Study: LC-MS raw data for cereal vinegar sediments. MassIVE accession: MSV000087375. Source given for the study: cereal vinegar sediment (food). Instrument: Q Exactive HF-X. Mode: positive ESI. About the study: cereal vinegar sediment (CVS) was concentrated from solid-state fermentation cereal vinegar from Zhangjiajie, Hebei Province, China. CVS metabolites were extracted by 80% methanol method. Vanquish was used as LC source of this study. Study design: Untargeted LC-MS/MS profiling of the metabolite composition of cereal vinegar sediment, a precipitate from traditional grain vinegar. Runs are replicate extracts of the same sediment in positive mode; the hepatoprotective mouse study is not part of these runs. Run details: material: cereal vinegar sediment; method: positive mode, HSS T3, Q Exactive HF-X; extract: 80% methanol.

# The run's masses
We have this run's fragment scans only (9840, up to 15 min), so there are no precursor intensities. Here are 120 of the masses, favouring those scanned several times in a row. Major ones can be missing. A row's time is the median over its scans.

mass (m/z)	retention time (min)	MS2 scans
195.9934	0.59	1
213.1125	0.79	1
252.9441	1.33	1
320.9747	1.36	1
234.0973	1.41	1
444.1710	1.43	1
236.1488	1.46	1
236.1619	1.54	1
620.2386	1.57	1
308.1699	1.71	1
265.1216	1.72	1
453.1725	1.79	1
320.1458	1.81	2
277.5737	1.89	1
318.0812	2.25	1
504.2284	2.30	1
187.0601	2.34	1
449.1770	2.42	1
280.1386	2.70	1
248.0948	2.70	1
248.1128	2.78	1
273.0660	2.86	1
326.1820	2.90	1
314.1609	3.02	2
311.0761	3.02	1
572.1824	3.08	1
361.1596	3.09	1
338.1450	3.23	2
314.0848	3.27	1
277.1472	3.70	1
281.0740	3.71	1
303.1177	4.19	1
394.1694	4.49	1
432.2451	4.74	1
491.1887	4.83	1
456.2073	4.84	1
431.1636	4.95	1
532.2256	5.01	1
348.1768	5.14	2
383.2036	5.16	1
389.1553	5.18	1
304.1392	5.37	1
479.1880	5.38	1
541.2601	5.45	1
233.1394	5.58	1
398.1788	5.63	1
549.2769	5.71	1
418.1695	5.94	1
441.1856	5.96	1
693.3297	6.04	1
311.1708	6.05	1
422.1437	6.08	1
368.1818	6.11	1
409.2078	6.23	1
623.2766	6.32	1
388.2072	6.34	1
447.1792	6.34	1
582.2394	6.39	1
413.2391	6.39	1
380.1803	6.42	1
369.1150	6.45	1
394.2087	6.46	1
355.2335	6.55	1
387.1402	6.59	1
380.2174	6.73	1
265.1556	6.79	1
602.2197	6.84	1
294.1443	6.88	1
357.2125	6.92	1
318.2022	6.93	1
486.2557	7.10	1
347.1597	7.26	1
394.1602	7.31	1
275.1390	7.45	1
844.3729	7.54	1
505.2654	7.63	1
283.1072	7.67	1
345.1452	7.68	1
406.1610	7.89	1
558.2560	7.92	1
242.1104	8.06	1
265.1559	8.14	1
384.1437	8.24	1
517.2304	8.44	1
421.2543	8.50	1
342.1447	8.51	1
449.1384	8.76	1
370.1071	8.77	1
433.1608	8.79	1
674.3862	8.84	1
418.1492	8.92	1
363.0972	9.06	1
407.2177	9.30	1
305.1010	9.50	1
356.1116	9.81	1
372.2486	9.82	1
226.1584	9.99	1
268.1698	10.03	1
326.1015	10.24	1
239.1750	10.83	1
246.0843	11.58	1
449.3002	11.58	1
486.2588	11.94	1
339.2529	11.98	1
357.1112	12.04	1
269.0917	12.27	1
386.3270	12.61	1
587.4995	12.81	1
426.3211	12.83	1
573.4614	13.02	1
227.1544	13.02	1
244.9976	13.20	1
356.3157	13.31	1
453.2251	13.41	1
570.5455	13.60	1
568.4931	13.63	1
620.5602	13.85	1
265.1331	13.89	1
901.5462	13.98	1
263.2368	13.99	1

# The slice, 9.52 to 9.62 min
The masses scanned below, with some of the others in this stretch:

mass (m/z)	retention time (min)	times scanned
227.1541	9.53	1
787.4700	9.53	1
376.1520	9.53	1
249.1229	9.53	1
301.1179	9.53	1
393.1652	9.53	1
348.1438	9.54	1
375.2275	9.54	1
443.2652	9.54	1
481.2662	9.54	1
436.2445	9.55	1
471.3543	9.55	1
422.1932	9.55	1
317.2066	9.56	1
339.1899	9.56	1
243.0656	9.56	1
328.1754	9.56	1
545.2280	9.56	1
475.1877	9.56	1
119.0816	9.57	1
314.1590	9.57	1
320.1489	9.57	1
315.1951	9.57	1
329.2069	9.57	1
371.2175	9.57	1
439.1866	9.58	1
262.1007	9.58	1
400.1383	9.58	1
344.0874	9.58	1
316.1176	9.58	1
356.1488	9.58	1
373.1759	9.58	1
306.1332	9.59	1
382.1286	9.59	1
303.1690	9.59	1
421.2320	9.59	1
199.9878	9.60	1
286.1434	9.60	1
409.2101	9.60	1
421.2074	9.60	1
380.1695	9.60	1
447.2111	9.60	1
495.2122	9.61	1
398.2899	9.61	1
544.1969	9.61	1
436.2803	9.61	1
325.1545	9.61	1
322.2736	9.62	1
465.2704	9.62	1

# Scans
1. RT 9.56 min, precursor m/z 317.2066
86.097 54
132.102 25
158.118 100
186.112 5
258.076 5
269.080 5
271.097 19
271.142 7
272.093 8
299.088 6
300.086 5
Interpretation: Likely formula C15H28N2O5 ([M+H]+, ion C15H29N2O5+). (p = 0.99). Class: Carboxylic acids and derivatives.
Assigned peaks: 86.097: C5H12N+; 132.102: C6H14NO2+; 158.118: C8H16NO2+; 186.112: C9H16NO3+

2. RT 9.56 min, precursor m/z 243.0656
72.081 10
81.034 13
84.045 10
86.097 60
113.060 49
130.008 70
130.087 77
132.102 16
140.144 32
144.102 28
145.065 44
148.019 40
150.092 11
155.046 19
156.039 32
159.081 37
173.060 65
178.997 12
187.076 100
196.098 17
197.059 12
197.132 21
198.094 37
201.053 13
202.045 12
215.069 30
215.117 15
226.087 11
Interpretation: Small ions: 86.097 C5H12N+, 84.045 C4H6NO+, 81.034 C5H5O+, 72.081 C4H10N+. Possible markers: 86.097 (leucine or isoleucine immonium).

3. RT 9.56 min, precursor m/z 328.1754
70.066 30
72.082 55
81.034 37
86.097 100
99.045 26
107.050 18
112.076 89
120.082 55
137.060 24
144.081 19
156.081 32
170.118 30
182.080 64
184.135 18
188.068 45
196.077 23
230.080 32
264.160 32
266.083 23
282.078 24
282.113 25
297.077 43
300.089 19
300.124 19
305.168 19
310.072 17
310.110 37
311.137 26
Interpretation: Best ion formula, uncertain: C16H26NO6+. This spectrum alone may not be enough to confirm it. (p = 0.61).
Assigned peaks: 70.066: C4H8N+; 72.082: C4H10N+; 81.034: C5H5O+; 86.097: C5H12N+; 99.045: C5H7O2+; 107.050: C7H7O+; 112.076: C6H10NO+; 120.082: C8H10N+; 137.060: C8H9O2+; 144.081: C10H10N+; 156.081: C11H10N+; 170.118: C9H16NO2+; 184.135: C10H18NO2+; 196.077: C13H10NO+; 230.080: C10H14O6+•; 264.160: C15H22NO3+ (loss of CH2O2 + H2O)

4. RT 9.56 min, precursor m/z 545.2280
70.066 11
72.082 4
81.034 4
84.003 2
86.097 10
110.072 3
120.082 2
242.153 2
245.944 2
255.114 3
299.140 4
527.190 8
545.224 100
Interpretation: Small ions: 120.082 C8H10N+, 110.072 C5H8N3+, 86.097 C5H12N+, 81.034 C5H5O+, 72.082 C4H10N+. Possible markers: 120.082 (phenylalanine immonium), 110.072 (histidine immonium), 86.097 (leucine or isoleucine immonium).

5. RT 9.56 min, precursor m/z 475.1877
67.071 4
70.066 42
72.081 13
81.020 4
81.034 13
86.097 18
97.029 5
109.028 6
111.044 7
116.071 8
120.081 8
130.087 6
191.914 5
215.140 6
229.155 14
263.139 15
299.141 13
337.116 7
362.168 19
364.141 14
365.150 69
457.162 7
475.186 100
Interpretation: Small ions: 130.087 C6H12NO2+, 120.081 C8H10N+, 116.071 C5H10NO2+, 111.044 C6H7O2+, 109.028 C6H5O2+, 97.029 C5H5O2+, 86.097 C5H12N+, 81.034 C5H5O+, 72.081 C4H10N+, 70.066 C4H8N+. Possible markers: 86.097 (leucine or isoleucine immonium), 70.066 (proline immonium).

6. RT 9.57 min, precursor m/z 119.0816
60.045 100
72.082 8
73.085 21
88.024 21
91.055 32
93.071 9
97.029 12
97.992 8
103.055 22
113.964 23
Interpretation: Best ion formula, uncertain: C4H11N2O2+. This spectrum alone may not be enough to confirm it.

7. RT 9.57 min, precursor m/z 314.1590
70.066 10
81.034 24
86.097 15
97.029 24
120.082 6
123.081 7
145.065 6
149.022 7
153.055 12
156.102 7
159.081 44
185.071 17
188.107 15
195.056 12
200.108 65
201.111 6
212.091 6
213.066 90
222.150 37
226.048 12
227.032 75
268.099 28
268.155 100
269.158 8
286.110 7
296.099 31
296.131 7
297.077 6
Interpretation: Precursor loses CH2O2 to 268.155. Small ions: 156.102 C8H14NO2+, 153.055 C8H9O3+, 123.081 C8H11O+, 120.082 C8H10N+, 97.029 C5H5O2+, 86.097 C5H12N+, 81.034 C5H5O+, 70.066 C4H8N+.

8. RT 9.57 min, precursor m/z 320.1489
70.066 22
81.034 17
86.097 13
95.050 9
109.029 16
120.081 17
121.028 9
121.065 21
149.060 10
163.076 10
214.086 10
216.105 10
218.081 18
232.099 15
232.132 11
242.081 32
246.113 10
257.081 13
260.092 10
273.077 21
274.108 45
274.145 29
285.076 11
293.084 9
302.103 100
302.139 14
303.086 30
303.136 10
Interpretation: Precursor loses H2O to 302.139, CH2O2 to 274.145, C2H6O to 274.108. Small ions: 121.065 C8H9O+, 120.081 C8H10N+, 109.029 C6H5O2+, 95.050 C6H7O+, 86.097 C5H12N+, 81.034 C5H5O+, 70.066 C4H8N+. Possible markers: 120.081 (phenylalanine immonium), 70.066 (proline immonium).

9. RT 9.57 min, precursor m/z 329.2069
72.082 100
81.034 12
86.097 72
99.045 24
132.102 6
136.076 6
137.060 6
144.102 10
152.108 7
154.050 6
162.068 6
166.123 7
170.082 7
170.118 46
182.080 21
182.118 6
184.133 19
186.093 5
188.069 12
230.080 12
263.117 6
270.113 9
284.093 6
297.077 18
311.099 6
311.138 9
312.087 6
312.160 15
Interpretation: Likely formula C16H28N2O5 ([M+H]+, ion C16H29N2O5+). (p = 0.72).
Assigned peaks: 72.082: C4H10N+; 81.034: C5H5O+; 86.097: C5H12N+; 99.045: C5H7O2+; 132.102: C6H14NO2+; 136.076: C8H10NO+; 137.060: C8H9O2+; 144.102: C7H14NO2+; 152.108: C9H14NO+; 154.050: C7H8NO3+; 166.123: C10H16NO+; 170.082: C8H12NO3+; 170.118: C9H16NO2+; 182.118: C10H16NO2+; 184.133: C10H18NO2+

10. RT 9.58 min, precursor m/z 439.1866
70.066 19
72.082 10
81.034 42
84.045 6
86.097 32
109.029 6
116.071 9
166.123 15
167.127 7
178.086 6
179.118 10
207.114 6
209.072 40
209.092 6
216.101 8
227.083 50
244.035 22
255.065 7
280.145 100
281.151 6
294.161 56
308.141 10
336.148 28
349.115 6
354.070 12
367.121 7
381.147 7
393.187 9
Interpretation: Small ions: 166.123 C10H16NO+, 116.071 C5H10NO2+, 109.029 C6H5O2+, 86.097 C5H12N+, 84.045 C4H6NO+, 81.034 C5H5O+, 70.066 C4H8N+. Possible markers: 86.097 (leucine or isoleucine immonium), 70.066 (proline immonium).

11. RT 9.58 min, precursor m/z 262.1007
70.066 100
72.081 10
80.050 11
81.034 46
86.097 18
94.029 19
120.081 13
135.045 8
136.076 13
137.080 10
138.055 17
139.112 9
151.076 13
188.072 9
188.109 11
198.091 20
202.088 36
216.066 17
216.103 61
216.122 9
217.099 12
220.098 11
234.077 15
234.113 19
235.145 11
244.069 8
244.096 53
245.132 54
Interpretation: Small ions: 136.076 C8H10NO+, 120.081 C8H10N+, 94.029 C5H4NO+, 81.034 C5H5O+, 80.050 C5H6N+, 72.081 C4H10N+.

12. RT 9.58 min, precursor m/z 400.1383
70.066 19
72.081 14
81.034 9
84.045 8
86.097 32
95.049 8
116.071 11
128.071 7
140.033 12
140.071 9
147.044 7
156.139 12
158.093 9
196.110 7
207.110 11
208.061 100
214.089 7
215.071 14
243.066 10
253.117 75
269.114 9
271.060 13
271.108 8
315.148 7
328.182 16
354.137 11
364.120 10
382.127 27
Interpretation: Tentative formulas, best first: C21H22NO7+, score 0.84; C13H26N3O9S+, score 0.12. The first would be C21H21NO7 as [M+H]+. If C21H22NO7+: peaks explained: 364.120 C21H18NO5+, 243.066 C14H11O4+, 215.071 C13H11O3+, 208.061 C10H10NO4+, 147.044 C9H7O2+, 140.071 C7H10NO2+, 128.071 C6H10NO2+, 116.071 C5H10NO2+, 95.049 C6H7O+, 86.097 C5H12N+, 84.045 C4H6NO+, 81.034 C5H5O+, 72.081 C4H10N+, 70.066 C4H8N+.

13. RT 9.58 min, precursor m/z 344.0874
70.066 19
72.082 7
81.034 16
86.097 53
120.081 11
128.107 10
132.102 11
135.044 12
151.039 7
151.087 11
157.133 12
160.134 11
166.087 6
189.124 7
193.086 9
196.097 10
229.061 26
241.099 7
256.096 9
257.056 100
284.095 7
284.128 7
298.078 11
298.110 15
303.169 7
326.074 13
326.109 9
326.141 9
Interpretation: Tentative formulas, best first: C16H14N3O6+, score 0.91. The first would be C16H13N3O6 as [M+H]+. If C16H14N3O6+: assigned ions: 257.056 C13H9N2O4+, 241.099 C14H13N2O2+, 229.061 C12H9N2O3+, 151.039 C8H7O3+, 135.044 C8H7O2+, 120.081 C8H10N+, 81.034 C5H5O+, 70.066 C4H8N+.

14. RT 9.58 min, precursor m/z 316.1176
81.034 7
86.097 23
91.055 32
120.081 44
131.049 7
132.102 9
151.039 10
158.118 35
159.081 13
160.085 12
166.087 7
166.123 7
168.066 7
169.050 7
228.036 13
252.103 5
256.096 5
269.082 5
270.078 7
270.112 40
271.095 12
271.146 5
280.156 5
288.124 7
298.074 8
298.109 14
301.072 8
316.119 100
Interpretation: Likely formula C17H17NO5 ([M+H]+, ion C17H18NO5+). (p = 0.81).
Assigned peaks: 81.034: C5H5O+; 86.097: C5H12N+; 91.055: C7H7+; 120.081: C8H10N+; 131.049: C9H7O+; 151.039: C8H7O3+; 159.081: C11H11O+; 166.087: C9H12NO2+; 168.066: C8H10NO3+; 169.050: C8H9O4+; 252.103: C16H14NO2+ (loss of CH2O2 + H2O); 269.082: C16H13O4+ (loss of CH5NO); 270.078: C15H12NO4+ (loss of C2H6O); 288.124: C16H18NO4+ (loss of CO); 298.109: C17H16NO4+ (loss of H2O); 316.119: precursor

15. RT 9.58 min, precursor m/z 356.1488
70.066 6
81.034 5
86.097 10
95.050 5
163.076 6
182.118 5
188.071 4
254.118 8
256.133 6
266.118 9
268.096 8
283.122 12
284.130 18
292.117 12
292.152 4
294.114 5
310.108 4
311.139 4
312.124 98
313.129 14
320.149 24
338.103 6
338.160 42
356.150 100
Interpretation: Small ions: 86.097 C5H12N+, 70.066 C4H8N+.

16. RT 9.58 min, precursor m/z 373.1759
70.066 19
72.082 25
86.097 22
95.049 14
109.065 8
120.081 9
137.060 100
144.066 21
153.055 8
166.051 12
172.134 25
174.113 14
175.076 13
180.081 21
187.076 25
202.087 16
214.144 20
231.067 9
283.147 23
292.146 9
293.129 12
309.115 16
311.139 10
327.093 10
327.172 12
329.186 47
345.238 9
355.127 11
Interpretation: Precursor loses CH2O2 to 327.172. Small ions: 174.113 C8H16NO3+, 172.134 C9H18NO2+, 153.055 C8H9O3+, 120.081 C8H10N+, 109.065 C7H9O+, 95.049 C6H7O+, 86.097 C5H12N+, 72.082 C4H10N+, 70.066 C4H8N+. Possible markers: 86.097 (leucine or isoleucine immonium), 70.066 (proline immonium).

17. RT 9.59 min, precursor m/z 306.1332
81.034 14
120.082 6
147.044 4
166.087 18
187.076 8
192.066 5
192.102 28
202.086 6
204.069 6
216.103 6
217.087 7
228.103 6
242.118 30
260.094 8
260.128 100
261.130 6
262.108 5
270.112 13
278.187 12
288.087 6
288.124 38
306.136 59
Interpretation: The ion is C16H20NO5+. (p = 1.00).
Assigned peaks: 81.034: C5H5O+; 120.082: C8H10N+; 147.044: C9H7O2+; 166.087: C9H12NO2+; 187.076: C12H11O2+; 192.066: C10H10NO3+; 192.102: C11H14NO2+; 202.086: C12H12NO2+; 216.103: C13H14NO2+ (loss of C3H6O3); 217.087: C13H13O3+ (loss of C3H7NO2); 228.103: C14H14NO2+ (loss of C2H6O3); 242.118: C15H16NO2+ (loss of CH2O2 + H2O); 260.094: C14H14NO4+ (loss of C2H6O); 260.128: C15H18NO3+ (loss of CH2O2); 262.108: C14H16NO4+ (loss of C2H4O); 288.124: C16H18NO4+ (loss of H2O); 306.136: precursor

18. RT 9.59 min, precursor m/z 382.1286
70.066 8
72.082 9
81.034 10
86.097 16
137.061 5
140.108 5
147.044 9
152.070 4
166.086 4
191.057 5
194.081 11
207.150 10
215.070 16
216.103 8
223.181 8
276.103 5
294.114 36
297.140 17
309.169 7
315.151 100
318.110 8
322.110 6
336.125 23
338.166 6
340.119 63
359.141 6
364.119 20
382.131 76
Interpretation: The ion is C21H20NO6+. (p = 0.98).
Assigned peaks: 70.066: C4H8N+; 72.082: C4H10N+; 81.034: C5H5O+; 86.097: C5H12N+; 137.061: C8H9O2+; 147.044: C9H7O2+; 216.103: C13H14NO2+; 276.103: C18H14NO2+; 294.114: C18H16NO3+ (loss of C3H4O3); 336.125: C20H18NO4+ (loss of CH2O2); 340.119: C19H18NO5+ (loss of C2H2O); 364.119: C21H18NO5+ (loss of H2O); 382.131: precursor

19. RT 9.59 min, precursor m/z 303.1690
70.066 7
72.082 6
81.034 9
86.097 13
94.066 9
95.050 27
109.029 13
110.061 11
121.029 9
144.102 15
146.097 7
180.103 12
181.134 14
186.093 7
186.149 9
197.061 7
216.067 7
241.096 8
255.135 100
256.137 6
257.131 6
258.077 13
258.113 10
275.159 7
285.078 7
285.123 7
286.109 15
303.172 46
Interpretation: Precursor loses C2H7N to 258.113. Small ions: 146.097 C10H12N+, 144.102 C7H14NO2+, 110.061 C6H8NO+, 109.029 C6H5O2+, 95.050 C6H7O+, 94.066 C6H8N+, 86.097 C5H12N+, 70.066 C4H8N+.

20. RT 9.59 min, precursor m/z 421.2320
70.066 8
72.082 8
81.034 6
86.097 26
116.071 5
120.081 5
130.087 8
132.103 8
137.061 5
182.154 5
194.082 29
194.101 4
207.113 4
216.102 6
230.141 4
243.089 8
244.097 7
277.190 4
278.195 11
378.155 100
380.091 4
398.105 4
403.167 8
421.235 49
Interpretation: Small ions: 132.103 C6H14NO2+, 130.087 C6H12NO2+, 116.071 C5H10NO2+, 86.097 C5H12N+, 81.034 C5H5O+, 70.066 C4H8N+. Possible markers: 86.097 (leucine or isoleucine immonium).

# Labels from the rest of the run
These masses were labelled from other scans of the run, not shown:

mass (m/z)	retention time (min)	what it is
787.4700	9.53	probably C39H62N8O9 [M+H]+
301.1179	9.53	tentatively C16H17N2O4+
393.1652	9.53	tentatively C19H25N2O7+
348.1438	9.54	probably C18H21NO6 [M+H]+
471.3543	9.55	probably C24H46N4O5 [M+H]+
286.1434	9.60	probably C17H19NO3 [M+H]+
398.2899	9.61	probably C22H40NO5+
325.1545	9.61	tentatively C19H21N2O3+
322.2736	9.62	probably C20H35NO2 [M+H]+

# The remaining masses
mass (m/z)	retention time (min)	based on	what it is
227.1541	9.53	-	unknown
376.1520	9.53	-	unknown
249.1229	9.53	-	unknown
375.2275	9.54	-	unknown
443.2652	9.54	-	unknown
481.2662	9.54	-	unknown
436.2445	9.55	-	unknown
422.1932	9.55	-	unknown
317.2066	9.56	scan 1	probably C15H28N2O5 [M+H]+
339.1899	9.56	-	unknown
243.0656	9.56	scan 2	unknown
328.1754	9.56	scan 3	tentatively C16H26NO6+
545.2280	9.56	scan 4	unknown
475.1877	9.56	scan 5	unknown
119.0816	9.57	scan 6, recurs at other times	tentatively C4H11N2O2+ (perhaps background, or a peak's tail)
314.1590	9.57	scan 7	unknown
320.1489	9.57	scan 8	unknown
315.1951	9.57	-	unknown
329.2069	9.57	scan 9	probably C16H28N2O5 [M+H]+
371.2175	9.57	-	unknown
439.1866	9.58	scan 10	unknown
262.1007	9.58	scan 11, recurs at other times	unknown (perhaps background, or a peak's tail)
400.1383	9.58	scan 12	unknown
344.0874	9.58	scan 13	unknown
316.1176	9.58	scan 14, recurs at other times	probably C17H17NO5 [M+H]+ (perhaps background, or a peak's tail)
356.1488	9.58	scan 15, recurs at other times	unknown (perhaps background, or a peak's tail)
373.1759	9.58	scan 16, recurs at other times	unknown (perhaps background, or a peak's tail)
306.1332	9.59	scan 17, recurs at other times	C16H20NO5+ (perhaps background, or a peak's tail)
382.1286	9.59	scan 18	C21H20NO6+
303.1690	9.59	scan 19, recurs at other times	unknown (perhaps background, or a peak's tail)
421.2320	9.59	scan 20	unknown
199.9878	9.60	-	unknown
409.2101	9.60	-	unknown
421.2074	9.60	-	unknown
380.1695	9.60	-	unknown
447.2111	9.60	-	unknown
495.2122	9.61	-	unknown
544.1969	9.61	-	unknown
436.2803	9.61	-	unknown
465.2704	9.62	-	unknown